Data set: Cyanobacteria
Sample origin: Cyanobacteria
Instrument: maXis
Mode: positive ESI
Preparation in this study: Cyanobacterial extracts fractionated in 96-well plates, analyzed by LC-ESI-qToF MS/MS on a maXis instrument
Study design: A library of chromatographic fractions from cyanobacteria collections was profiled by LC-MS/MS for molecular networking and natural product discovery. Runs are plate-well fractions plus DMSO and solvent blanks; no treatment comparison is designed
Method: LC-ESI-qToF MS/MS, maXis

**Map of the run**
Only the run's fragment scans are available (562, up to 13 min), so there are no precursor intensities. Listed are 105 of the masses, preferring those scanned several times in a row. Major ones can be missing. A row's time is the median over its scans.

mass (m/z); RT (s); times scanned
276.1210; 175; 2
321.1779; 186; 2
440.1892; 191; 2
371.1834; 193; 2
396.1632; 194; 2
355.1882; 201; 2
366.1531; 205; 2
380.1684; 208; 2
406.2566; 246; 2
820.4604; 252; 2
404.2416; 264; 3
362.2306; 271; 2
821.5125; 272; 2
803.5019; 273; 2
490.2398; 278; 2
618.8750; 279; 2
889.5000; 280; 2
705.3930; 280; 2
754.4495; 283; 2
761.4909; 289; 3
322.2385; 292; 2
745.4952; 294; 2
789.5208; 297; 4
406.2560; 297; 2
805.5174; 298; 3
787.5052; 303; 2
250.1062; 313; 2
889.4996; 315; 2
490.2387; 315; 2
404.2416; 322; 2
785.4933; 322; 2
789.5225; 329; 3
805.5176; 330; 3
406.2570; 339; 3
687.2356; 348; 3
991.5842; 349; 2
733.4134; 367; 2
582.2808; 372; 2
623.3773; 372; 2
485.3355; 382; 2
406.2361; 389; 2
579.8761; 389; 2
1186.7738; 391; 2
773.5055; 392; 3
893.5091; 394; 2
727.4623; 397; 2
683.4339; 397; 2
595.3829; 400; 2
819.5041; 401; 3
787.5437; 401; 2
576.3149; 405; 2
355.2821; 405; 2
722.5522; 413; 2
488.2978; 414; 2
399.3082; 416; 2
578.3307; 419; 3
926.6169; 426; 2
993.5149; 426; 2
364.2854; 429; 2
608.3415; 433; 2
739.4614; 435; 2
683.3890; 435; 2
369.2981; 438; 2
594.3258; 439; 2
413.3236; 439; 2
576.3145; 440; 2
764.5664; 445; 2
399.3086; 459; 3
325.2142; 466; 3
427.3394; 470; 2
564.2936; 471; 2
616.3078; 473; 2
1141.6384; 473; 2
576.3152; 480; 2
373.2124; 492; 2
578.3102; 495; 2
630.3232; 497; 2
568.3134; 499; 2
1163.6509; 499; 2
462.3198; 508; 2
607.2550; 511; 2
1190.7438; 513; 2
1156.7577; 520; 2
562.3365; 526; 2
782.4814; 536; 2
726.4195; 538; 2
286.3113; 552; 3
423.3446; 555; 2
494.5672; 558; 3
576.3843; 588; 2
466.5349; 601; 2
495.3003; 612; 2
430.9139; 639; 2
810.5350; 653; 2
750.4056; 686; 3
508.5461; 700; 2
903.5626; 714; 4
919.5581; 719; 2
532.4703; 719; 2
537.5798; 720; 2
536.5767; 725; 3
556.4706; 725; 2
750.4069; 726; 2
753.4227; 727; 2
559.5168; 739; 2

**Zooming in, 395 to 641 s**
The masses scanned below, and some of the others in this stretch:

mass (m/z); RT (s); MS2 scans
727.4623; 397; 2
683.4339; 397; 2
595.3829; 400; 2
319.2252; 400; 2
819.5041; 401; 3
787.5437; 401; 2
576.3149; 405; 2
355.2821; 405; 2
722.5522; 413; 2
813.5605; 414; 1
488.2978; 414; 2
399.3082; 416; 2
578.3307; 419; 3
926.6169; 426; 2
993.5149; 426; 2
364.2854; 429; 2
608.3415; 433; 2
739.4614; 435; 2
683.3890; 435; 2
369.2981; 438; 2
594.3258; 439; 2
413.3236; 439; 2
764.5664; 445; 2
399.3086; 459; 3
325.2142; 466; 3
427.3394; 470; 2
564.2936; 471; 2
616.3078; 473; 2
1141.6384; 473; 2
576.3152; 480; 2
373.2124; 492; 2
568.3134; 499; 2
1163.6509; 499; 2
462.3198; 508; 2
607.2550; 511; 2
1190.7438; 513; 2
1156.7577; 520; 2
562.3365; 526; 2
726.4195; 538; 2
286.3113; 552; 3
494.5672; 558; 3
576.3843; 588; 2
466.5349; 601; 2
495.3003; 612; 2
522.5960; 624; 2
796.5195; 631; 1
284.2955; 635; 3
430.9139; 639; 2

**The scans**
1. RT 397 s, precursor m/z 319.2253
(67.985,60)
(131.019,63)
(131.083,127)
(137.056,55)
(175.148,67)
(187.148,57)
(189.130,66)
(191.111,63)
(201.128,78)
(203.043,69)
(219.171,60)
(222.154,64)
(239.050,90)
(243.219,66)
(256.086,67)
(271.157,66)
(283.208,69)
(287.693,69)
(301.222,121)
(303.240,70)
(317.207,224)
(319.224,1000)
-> Ion formula probably C20H31O3+. A better scan would help confirm this.

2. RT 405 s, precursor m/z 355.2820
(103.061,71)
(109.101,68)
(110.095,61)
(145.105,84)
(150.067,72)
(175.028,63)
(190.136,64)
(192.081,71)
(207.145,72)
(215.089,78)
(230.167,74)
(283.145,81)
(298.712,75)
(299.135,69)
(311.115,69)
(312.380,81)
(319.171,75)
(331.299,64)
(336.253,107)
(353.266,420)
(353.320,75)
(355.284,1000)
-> Ion formula probably C21H39O4+. A better scan would help confirm this.

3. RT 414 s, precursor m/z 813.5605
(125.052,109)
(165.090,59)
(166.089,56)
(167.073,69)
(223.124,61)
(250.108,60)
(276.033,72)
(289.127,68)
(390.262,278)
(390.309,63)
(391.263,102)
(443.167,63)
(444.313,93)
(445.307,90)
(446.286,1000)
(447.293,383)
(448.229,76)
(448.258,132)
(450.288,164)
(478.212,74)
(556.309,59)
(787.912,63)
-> Ion formula probably C48H77O10+. This ion alone may not settle the call. Confidence 0.52.
Annotated peaks:
  165.090: C10H13O2+
  289.127: C13H21O7+
  445.307: C31H41O2+

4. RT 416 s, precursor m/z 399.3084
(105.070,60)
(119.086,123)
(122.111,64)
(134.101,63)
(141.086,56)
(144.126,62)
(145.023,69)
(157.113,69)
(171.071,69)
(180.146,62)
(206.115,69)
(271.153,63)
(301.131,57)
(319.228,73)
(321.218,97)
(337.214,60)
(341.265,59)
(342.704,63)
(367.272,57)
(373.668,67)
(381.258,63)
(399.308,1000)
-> Composition C21H44NaO5+; not identified further. This ion alone may not settle the call.

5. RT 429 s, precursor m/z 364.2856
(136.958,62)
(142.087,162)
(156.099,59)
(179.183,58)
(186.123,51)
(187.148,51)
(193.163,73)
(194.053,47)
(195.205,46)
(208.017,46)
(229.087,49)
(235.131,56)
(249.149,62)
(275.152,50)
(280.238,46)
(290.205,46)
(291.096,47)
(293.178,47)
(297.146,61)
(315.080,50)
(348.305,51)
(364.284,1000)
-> Ion formula probably C22H38NO3+.

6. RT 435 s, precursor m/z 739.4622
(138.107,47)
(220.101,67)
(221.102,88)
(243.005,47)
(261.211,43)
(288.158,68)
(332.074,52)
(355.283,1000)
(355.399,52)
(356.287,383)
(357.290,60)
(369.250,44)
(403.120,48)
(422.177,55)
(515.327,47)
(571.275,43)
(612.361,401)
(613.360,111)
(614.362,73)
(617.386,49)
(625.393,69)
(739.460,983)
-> Ion formula probably C41H63N4O8+. A better scan would help confirm this. Confidence 0.71.
Annotated peaks:
  422.177: C21H28NO8+
  571.275: C29H39N4O8+
  739.460: C41H63N4O8+ precursor
Structure candidates for C41H62N4O8 [M+H]+, most likely first:
  Tiahuramide B, C=CCCCC1OC(=O)C(C(C)CC)N(C)C(=O)C2CCCN2C(=O)C(Cc2ccccc2)OC(=O)C(C(C)C)N(C)C(=O)C(C(C)C)NC(=O)C1C, p=0.14
  Antanapeptin B, C=CCCCC1OC(=O)C(C(C)CC)N(C)C(=O)C2CCCN2C(=O)C(C(C)C)OC(=O)C(Cc2ccccc2)N(C)C(=O)C(C(C)C)NC(=O)C1C, p=0.05
  none of these, p=0.81

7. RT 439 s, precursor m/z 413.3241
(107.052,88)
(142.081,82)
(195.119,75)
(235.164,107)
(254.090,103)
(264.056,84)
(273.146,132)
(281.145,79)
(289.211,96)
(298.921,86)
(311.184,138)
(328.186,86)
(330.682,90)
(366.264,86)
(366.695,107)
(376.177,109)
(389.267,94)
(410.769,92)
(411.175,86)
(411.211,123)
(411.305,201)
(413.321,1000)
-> Ion formula probably C22H46NaO5+. This ion alone may not settle the call.

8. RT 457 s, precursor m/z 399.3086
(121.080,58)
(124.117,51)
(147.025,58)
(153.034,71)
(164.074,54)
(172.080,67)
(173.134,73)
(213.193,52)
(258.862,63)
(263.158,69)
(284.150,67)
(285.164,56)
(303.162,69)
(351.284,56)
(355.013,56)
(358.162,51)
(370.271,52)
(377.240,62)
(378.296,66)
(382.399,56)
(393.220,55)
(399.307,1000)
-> Ion formula probably C21H44NaO5+. This ion alone may not settle the call.

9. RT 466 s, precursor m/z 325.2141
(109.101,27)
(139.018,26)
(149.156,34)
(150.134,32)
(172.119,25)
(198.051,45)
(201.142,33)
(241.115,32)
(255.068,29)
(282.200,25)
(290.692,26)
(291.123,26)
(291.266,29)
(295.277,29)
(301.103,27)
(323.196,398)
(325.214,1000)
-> Composition C20H30NaO2+; not identified further. This ion alone may not settle the call.

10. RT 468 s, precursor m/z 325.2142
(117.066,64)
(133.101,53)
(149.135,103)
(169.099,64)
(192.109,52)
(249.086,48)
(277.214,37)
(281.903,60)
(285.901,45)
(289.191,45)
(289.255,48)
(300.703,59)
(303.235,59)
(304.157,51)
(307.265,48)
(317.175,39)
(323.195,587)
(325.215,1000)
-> Composition C20H30NaO2+; not identified further. This ion alone may not settle the call.

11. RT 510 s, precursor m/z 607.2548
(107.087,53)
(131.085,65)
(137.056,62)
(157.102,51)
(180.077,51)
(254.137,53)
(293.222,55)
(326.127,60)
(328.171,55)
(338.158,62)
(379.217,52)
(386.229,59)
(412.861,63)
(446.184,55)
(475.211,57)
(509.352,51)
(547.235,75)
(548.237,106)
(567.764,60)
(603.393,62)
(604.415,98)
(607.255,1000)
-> Ion formula probably C35H35N4O6+. This ion alone may not settle the call. Confidence 0.54.
Annotated peaks:
  131.085: C10H11+
  137.056: C3H9N2O4+
  157.102: C12H13+
  180.077: C8H10N3O2+
  326.127: C21H16N3O+
  338.158: C17H24NO6+
  446.184: C29H24N3O2+
  547.235: C33H31N4O4+
  607.255: C35H35N4O6+ precursor

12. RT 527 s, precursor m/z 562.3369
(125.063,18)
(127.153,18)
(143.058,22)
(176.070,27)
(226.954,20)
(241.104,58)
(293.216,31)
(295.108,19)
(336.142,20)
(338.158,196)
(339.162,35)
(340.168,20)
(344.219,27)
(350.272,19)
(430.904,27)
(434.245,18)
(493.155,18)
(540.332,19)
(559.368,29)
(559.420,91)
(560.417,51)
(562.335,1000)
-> Ion formula probably C29H49NNaO8+. Confidence 0.64.
Annotated peaks:
  350.272: C21H36NO3+
  562.335: C29H49NNaO8+ precursor
Structure candidates for C29H49NO8 [M+Na]+, most likely first:
  Methyl tumonoate B, CCCCCCCC=C(C)C(O)C(C)C(=O)N1CCCC1C(=O)OC(C(=O)OC(C)C(=O)OC)C(C)CC, p=0.38
  none of these, p=0.62

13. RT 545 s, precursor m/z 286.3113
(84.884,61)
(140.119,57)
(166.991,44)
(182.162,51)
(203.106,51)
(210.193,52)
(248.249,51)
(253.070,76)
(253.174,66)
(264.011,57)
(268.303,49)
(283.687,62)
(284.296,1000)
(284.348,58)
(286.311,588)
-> Ion formula probably C18H40NO+. A better scan would help confirm this.

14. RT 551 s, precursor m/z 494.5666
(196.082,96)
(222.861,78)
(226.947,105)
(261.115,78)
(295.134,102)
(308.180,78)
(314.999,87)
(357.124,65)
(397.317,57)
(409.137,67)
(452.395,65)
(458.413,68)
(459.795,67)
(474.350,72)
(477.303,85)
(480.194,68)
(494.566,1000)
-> Ion formula probably C34H72N+. A better scan would help confirm this.

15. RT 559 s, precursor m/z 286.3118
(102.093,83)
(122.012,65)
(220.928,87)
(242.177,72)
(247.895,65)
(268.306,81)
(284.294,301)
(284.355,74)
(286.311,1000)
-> Composition C18H40NO+; not identified further. A better scan would help confirm this.

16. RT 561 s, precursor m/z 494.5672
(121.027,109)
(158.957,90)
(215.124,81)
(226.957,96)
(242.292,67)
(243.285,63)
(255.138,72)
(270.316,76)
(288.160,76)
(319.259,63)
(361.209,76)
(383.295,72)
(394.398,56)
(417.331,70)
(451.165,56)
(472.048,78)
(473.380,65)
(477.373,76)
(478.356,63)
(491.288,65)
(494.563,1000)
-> Ion formula probably C34H72N+. A better scan would help confirm this.

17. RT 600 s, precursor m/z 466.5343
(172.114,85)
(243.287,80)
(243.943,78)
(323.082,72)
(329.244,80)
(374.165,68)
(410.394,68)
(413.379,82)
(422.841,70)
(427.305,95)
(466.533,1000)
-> Ion formula probably C32H68N+. A better scan would help confirm this.

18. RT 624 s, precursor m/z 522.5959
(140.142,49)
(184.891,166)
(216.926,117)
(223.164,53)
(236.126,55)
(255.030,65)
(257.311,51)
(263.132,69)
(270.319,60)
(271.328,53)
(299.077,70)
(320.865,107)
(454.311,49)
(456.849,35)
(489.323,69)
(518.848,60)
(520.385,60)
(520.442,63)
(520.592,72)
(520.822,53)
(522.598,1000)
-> Ion formula probably C36H76N+. A better scan would help confirm this.

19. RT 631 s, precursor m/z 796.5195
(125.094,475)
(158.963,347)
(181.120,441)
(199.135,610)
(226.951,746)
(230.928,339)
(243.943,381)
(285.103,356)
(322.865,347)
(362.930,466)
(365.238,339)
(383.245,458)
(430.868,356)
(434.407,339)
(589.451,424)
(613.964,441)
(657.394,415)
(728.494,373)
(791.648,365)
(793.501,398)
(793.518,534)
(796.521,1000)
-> Ion formula probably C43H74NO12+. Much of the strong signal is not assigned to this ion.

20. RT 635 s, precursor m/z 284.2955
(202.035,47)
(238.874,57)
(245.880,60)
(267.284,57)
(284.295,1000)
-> Ion formula probably C18H38NO+. A better scan would help confirm this.

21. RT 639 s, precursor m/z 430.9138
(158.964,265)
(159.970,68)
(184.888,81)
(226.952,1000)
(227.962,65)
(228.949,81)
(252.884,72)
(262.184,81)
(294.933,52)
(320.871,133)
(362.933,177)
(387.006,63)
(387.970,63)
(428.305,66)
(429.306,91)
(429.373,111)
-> Likely salt cluster ion. Confidence 0.80.

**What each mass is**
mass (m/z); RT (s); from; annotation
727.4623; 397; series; probably a PEG-type polymer or detergent, one of a series with steps of C2H4O
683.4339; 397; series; probably a PEG-type polymer or detergent, one of a series with steps of C2H4O
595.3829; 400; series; probably a PEG-type polymer or detergent, one of a series with steps of C2H4O
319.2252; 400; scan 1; tentatively C20H31O3+
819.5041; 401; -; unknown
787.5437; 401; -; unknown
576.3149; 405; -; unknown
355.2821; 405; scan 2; tentatively C21H39O4+
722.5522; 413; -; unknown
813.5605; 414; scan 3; tentatively C48H77O10+
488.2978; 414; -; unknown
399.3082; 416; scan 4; probably C21H44NaO5+
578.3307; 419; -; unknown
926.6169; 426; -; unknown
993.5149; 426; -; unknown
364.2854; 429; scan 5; tentatively C22H38NO3+
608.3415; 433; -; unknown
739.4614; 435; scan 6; tentatively C41H63N4O8+
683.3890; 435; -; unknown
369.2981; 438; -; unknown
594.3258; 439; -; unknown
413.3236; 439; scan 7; tentatively C22H46NaO5+
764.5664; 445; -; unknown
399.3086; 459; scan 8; tentatively C21H44NaO5+
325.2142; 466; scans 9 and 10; probably C20H30NaO2+
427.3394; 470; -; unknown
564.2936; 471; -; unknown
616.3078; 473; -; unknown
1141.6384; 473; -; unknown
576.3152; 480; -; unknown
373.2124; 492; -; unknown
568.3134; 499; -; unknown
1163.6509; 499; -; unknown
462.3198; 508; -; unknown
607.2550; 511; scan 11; tentatively C35H35N4O6+
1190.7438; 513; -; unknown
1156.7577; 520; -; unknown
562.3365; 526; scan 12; tentatively C29H49NNaO8+
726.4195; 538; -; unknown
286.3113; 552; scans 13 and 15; tentatively C18H40NO+
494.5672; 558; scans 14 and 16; tentatively C34H72N+
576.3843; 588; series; probably a PEG-type polymer or detergent, one of a series with steps of C2H4O
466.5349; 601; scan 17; tentatively C32H68N+
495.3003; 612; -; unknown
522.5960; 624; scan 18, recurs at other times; tentatively C36H76N+ (perhaps background, or a peak's tail)
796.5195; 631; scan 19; tentatively C43H74NO12+ (the spectrum may be mixed)
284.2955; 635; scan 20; tentatively C18H38NO+
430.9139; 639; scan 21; probably a salt cluster ion